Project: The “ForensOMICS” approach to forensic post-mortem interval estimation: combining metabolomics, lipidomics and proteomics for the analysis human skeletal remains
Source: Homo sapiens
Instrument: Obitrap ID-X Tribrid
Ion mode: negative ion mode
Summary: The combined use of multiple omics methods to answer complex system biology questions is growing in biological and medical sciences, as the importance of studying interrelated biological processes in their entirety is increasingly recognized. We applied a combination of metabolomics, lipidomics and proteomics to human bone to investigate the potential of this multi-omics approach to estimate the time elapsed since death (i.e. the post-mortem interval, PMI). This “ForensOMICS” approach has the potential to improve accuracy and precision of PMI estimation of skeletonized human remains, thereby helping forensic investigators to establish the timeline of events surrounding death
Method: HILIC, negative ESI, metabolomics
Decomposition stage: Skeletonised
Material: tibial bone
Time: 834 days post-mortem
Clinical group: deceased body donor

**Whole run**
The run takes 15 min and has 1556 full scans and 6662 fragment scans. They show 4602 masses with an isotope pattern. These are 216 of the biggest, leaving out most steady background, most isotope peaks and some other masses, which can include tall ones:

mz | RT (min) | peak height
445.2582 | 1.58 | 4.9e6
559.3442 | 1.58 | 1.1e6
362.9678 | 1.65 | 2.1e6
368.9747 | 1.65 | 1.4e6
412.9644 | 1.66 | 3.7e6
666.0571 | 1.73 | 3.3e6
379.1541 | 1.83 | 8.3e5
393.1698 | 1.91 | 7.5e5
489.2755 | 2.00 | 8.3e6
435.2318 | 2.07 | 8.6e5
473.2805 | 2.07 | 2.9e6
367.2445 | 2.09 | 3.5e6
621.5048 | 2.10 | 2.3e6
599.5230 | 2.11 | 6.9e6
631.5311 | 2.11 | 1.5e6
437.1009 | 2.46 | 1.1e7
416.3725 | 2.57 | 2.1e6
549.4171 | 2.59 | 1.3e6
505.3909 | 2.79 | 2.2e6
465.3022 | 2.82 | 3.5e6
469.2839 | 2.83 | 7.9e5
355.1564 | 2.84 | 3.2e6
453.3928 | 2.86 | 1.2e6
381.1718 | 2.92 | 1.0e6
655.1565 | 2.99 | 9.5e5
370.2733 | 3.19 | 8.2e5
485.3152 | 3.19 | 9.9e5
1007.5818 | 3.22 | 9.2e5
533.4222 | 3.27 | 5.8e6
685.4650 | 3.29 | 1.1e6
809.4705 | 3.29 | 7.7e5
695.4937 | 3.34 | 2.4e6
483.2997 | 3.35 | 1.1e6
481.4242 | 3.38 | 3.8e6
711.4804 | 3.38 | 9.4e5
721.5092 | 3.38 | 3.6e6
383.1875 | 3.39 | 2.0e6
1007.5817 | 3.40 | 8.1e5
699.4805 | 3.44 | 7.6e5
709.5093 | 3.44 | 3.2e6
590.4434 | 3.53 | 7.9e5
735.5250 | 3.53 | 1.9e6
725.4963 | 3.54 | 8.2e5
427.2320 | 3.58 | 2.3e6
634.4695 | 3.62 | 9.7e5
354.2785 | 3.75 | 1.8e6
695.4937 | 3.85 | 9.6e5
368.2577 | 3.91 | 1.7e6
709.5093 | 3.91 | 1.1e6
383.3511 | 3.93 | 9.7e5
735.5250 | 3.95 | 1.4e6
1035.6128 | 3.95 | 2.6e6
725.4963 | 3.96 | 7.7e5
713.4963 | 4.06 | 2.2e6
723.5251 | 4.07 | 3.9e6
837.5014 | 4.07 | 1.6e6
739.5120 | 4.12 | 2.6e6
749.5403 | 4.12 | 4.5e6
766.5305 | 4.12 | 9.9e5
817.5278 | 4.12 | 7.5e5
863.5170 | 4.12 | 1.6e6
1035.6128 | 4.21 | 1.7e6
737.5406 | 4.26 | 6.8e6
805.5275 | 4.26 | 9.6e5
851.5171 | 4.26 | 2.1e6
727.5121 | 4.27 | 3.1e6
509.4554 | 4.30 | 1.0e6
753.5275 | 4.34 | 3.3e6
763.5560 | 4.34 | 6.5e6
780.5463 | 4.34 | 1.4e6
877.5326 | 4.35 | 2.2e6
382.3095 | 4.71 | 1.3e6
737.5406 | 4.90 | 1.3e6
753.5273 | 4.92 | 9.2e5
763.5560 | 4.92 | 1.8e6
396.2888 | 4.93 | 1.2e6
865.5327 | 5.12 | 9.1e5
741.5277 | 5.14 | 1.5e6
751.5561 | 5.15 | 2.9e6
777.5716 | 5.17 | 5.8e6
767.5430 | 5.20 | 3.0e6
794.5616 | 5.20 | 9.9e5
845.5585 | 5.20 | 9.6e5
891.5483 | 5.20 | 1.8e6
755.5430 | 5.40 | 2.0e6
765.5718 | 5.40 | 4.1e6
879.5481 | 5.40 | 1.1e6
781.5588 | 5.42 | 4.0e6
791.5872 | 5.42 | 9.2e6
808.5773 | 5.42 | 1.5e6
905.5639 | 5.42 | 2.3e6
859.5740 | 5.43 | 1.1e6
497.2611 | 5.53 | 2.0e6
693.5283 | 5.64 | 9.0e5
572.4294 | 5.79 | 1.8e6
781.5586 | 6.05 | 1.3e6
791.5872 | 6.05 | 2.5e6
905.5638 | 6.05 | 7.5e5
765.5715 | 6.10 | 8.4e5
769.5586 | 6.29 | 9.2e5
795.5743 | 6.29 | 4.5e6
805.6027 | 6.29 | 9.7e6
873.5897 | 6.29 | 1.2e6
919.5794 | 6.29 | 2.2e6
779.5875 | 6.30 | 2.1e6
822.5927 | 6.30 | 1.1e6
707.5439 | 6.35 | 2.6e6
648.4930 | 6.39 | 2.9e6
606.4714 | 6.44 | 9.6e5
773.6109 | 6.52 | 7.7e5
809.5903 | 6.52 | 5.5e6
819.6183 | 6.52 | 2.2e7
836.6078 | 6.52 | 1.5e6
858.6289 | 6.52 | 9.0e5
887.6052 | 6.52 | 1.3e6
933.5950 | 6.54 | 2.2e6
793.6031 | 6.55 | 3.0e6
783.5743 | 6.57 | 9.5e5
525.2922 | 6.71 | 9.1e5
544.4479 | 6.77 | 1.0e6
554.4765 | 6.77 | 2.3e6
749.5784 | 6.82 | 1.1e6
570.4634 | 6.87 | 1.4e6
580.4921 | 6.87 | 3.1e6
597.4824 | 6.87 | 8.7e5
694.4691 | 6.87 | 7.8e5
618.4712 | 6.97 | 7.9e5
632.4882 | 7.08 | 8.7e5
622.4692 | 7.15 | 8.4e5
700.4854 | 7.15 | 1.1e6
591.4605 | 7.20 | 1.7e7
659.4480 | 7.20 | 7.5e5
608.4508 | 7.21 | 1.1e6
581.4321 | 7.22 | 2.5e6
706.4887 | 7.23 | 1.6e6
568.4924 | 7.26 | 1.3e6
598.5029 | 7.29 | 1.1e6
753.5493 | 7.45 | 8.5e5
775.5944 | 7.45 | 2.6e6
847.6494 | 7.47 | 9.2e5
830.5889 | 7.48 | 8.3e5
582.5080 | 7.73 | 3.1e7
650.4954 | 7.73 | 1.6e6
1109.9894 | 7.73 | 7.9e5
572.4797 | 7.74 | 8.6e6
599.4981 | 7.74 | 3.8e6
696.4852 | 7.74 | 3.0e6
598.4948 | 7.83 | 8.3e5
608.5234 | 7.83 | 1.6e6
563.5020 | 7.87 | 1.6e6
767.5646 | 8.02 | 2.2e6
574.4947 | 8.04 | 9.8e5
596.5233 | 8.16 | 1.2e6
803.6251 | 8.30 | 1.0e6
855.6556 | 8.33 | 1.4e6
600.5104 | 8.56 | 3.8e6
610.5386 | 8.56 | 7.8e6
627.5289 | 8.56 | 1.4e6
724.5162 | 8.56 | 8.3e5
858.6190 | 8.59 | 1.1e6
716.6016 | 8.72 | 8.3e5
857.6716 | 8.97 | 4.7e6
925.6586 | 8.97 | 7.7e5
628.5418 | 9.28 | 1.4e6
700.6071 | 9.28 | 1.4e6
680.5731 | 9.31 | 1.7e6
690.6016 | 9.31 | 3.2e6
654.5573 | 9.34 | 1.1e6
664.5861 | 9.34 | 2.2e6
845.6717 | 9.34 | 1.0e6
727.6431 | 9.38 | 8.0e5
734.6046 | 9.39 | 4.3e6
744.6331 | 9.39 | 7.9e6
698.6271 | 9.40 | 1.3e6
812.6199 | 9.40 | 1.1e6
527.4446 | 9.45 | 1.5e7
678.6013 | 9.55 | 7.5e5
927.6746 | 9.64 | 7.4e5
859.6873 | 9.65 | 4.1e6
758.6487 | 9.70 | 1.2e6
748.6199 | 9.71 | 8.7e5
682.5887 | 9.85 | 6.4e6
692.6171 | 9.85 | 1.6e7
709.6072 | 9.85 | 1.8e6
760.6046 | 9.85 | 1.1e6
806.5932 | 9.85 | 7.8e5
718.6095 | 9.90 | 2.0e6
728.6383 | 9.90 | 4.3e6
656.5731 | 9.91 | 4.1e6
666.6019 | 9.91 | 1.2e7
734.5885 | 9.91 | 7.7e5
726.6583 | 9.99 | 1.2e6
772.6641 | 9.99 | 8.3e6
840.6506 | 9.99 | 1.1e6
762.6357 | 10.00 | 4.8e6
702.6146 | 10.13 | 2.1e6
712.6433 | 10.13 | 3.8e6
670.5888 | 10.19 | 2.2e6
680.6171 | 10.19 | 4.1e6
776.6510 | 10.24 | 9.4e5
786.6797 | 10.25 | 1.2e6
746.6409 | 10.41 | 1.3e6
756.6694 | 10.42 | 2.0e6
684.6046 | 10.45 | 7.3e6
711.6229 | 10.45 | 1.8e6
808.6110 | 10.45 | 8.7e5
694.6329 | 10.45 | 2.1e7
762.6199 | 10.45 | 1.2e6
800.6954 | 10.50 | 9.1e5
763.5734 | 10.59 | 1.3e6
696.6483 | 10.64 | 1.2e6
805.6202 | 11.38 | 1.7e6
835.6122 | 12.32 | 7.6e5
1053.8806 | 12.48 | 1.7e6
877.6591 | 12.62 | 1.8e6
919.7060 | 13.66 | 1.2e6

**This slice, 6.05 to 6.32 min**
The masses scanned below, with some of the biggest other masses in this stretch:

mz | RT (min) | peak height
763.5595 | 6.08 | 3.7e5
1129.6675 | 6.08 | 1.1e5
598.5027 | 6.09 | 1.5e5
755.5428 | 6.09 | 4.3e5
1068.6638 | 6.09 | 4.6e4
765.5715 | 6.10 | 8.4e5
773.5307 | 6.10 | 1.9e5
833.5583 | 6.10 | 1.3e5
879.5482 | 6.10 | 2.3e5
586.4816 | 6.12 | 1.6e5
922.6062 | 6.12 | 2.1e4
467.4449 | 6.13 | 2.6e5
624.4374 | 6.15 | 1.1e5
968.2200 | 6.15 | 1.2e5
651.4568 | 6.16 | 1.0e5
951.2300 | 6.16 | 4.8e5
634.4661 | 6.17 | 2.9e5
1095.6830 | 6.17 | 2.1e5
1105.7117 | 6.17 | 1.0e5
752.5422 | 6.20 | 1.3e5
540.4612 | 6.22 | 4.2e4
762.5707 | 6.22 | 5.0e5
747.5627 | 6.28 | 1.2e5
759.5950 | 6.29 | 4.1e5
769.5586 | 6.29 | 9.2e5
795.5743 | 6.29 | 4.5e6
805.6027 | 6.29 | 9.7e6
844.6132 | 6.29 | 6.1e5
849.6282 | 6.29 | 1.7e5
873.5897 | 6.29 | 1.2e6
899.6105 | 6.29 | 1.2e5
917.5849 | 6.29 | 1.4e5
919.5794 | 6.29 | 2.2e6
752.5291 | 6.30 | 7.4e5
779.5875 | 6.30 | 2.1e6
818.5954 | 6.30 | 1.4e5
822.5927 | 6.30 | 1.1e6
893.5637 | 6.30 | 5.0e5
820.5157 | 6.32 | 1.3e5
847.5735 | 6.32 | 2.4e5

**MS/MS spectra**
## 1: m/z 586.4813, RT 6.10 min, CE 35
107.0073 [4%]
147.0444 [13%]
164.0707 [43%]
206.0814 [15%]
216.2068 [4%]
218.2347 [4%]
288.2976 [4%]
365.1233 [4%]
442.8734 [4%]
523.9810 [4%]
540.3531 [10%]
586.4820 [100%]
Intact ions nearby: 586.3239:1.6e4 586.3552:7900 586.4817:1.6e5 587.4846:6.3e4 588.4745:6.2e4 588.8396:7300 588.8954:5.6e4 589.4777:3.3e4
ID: Tentative composition C37H64NO4-. Another ion of the same compound would help confirm this.
Peak formulas, by exact mass:
m/z 586.4820 precursor
m/z 206.0814 C11H12NO3-
m/z 164.0707 C9H10NO2-
m/z 147.0444 C9H7O2-

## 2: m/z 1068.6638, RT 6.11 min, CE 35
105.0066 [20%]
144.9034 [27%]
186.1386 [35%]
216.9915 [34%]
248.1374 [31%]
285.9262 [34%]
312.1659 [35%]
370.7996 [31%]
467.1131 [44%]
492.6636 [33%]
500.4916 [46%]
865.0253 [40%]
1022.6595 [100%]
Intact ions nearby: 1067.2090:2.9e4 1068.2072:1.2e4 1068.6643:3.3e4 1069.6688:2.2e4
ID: Tentative composition C53H98NO20-. This scan alone may not settle the call.
Peak formulas, by exact mass:
m/z 1022.6595 C52H96NO18-
m/z 312.1659 C12H26NO8-

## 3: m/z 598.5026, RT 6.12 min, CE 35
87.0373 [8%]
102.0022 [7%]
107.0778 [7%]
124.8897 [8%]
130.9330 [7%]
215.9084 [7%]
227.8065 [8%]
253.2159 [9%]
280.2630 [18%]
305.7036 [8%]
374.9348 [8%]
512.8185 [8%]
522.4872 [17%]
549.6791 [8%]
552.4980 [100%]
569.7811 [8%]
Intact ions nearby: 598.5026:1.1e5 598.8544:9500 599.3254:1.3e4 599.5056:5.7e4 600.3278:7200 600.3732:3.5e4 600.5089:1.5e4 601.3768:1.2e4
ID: Tentative composition C35H68NO6-. This scan alone may not settle the call.
Peak formulas, by exact mass:
m/z 552.4980 C34H66NO4-
m/z 522.4872 C33H64NO3-
m/z 280.2630 C18H34NO-
m/z 253.2159 C16H29O2-

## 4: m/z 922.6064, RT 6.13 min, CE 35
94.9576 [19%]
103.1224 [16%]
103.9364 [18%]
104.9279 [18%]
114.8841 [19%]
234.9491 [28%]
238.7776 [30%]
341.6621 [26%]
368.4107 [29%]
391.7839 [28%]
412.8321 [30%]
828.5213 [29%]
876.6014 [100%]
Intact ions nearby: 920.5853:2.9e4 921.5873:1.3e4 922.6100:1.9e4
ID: Neutral losses: CH2O2 to 876.6014.

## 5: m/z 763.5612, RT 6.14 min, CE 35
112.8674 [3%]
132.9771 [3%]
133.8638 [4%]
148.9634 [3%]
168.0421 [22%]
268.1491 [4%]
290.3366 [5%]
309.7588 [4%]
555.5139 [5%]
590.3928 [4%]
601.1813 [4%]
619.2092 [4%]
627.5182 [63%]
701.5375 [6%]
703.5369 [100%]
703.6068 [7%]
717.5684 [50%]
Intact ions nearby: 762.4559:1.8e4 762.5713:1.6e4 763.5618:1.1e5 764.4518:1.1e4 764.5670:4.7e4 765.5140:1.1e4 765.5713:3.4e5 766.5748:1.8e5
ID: Tentative composition C40H80N2O9P-. This scan alone may not settle the call.
Peak formulas, by exact mass:
m/z 703.5369 C38H76N2O7P-
m/z 168.0421 C4H11NO4P-

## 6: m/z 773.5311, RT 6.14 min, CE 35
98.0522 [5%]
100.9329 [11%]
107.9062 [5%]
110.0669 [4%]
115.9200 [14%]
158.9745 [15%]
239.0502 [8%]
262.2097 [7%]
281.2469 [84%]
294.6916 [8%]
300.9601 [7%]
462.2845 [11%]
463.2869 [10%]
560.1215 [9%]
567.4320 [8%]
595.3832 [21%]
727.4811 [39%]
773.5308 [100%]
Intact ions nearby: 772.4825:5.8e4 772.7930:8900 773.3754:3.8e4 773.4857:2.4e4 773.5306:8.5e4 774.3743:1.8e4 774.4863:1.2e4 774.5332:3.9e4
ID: Tentative composition C42H78O10P-. This scan alone may not settle the call.

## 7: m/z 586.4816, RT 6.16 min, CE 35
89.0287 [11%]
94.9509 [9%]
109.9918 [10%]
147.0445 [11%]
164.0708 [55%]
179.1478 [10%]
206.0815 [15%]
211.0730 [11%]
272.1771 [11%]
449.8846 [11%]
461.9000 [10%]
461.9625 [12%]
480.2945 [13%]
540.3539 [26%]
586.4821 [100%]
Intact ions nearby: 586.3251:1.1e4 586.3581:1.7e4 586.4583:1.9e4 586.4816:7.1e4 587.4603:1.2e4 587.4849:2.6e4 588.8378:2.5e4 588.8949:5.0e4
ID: Tentative composition C37H64NO4-. Another ion of the same compound would help confirm this.

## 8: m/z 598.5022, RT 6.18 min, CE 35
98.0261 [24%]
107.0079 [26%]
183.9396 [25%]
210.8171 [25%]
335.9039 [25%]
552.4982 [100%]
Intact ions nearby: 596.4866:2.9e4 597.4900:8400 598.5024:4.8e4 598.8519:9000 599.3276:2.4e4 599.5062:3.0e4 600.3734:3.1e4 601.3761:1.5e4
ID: Tentative composition C35H68NO6-.

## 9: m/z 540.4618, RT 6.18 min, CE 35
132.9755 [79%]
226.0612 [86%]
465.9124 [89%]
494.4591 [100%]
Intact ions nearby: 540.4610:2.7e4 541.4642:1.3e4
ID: Tentative composition C32H62NO5-. This scan alone may not settle the call. Much of the strong signal is not assigned to this ion.

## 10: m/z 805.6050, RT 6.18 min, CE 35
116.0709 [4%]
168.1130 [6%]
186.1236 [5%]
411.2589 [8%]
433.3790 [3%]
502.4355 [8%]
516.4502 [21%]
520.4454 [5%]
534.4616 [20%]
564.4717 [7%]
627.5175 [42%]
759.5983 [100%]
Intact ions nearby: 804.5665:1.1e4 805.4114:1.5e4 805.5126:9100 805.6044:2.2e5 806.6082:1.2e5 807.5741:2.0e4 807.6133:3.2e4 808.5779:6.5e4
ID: Tentative composition C45H81N4O8-.
Peak formulas, by exact mass:
m/z 759.5983 C44H79N4O6-
m/z 516.4502 C32H58N3O2-
m/z 502.4355 C31H56N3O2-
m/z 411.2589 C20H35N4O5-
m/z 186.1236 C8H16N3O2-
m/z 168.1130 C8H14N3O-
m/z 116.0709 C5H10NO2-

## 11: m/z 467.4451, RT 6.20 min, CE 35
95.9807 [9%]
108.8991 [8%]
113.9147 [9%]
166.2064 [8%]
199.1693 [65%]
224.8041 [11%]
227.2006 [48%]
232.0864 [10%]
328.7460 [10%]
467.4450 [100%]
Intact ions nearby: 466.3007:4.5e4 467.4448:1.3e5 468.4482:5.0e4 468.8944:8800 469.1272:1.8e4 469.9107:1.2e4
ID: Likely formula C30H60O3 ([M-H]-, ion C30H59O3-). Class: Fatty Acyls. This scan alone may not settle the call.
Peak formulas, by exact mass:
m/z 467.4450 precursor
m/z 227.2006 C14H27O2-
m/z 199.1693 C12H23O2-

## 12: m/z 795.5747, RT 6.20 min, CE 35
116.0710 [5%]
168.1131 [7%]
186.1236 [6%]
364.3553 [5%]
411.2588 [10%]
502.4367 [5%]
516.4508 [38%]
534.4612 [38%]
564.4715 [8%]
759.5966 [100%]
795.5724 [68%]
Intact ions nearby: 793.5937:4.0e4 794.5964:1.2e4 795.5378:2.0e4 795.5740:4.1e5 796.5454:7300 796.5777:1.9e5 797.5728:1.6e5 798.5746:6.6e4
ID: Elutes with scan 10, and the two masses fit one molecule, C44H80N4O6, as [M+HCOO]- there and [M+Cl]- here. Without that clue: Neutral losses: HCl to 759.5966.

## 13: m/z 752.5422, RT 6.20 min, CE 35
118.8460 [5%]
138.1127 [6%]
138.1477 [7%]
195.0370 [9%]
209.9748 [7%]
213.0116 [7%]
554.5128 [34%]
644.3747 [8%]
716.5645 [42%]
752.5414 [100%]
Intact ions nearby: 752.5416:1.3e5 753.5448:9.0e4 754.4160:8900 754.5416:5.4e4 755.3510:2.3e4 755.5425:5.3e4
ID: Neutral losses: HCl to 716.5645. Ranked ion formulas (unconfirmed): C40H79ClNO9- 0.08.

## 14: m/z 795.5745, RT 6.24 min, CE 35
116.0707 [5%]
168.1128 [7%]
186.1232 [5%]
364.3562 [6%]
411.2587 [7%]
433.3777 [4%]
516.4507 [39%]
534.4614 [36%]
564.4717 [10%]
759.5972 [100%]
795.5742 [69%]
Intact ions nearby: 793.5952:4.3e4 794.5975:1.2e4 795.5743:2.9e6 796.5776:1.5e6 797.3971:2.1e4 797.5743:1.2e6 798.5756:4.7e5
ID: Comes out with scan 10, and the two masses fit one molecule, C44H80N4O6, as [M+HCOO]- there and [M+Cl]- here. Going by this scan only: Neutral losses: HCl to 759.5972.

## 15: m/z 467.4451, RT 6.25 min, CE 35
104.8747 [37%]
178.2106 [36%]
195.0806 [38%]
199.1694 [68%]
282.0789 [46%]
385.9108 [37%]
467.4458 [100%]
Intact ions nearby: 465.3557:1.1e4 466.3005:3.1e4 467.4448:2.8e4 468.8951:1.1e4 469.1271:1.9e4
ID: Tentative composition C30H59O3-. This scan alone may not settle the call.

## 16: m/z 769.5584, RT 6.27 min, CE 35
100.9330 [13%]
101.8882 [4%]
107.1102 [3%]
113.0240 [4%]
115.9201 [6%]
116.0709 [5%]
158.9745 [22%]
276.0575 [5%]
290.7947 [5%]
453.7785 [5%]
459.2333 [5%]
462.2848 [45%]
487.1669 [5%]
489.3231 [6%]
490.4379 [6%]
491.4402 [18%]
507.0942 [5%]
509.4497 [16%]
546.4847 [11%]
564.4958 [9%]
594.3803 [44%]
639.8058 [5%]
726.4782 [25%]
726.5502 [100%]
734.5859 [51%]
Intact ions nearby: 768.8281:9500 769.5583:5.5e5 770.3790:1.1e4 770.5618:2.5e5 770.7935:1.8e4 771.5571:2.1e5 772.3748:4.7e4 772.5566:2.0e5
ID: Neutral losses: HNCO to 726.5502.

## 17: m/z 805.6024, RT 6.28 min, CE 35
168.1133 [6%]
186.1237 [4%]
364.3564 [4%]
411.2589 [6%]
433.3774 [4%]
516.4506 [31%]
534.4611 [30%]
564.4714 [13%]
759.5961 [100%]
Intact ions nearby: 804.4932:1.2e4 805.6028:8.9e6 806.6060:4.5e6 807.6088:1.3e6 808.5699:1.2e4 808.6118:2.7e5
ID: Tentative composition C45H81N4O8-.
Peak formulas, by exact mass:
m/z 759.5961 C44H79N4O6-
m/z 516.4506 C32H58N3O2-
m/z 411.2589 C20H35N4O5-
m/z 168.1133 C8H14N3O-

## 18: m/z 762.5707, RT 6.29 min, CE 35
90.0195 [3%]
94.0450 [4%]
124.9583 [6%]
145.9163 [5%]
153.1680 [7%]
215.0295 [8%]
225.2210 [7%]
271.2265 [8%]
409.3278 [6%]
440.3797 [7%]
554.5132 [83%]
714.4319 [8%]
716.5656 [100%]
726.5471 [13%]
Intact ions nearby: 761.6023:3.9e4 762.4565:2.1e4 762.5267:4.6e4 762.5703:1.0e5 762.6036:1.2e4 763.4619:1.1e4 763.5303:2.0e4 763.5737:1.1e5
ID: Neutral losses: 2 H2O to 726.5471, CH2O2 to 716.5656.

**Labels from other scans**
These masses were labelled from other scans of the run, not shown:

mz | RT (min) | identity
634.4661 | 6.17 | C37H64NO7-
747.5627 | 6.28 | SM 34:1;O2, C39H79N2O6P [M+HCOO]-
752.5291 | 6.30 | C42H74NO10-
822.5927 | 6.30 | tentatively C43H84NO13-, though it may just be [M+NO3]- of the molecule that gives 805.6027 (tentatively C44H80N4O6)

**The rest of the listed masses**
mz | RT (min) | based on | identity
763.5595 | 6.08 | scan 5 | tentatively C40H80N2O9P-
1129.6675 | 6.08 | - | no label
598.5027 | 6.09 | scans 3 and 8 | tentatively C35H68NO6-
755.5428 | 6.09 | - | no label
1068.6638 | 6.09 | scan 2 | tentatively C53H98NO20-
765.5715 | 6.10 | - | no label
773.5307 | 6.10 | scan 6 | tentatively C42H78O10P-
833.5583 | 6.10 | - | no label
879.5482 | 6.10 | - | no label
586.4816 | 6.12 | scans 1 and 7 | tentatively C37H64NO4-
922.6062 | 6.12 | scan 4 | no label
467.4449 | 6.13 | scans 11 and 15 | probably C30H60O3 [M-H]-
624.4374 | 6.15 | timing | probably [M+Cl]- of the molecule that gives 634.4661 (C36H63NO5)
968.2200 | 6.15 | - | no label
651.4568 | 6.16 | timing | probably [M+NO3]- of the molecule that gives 634.4661 (C36H63NO5)
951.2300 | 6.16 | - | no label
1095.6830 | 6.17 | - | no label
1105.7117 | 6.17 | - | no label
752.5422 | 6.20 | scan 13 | no label
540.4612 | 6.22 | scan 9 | tentatively C32H62NO5- (the spectrum may be mixed)
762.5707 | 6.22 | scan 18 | no label
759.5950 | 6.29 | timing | probably [M-H]- of the molecule that gives 805.6027 (tentatively C44H80N4O6)
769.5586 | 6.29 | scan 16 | no label
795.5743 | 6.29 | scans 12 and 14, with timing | probably [M+Cl]- of the molecule that gives 805.6027 (tentatively C44H80N4O6)
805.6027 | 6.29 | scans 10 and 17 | tentatively C45H81N4O8-, which with 759.5950, 795.5743 and 873.5897 fits [M+HCOO]- of C44H80N4O6
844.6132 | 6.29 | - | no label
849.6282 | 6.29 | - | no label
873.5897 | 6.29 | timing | probably [M+HCOO+HCOONa]- of the molecule that gives 805.6027 (tentatively C44H80N4O6)
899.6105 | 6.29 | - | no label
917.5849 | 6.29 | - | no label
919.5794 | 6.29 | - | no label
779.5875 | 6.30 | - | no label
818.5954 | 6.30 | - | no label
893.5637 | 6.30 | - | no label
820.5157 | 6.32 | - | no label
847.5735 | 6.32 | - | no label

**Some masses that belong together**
- At 6.17 min, 3 masses probably come from one molecule, C36H63NO5: 634.4661 [M+HCOO]-, 624.4374 [M+Cl]- and 651.4568 [M+NO3]-.
- At 6.29 min, 4 masses probably come from one molecule, C44H80N4O6: 805.6027 [M+HCOO]-, 759.5950 [M-H]-, 795.5743 [M+Cl]- and 873.5897 [M+HCOO+HCOONa]-.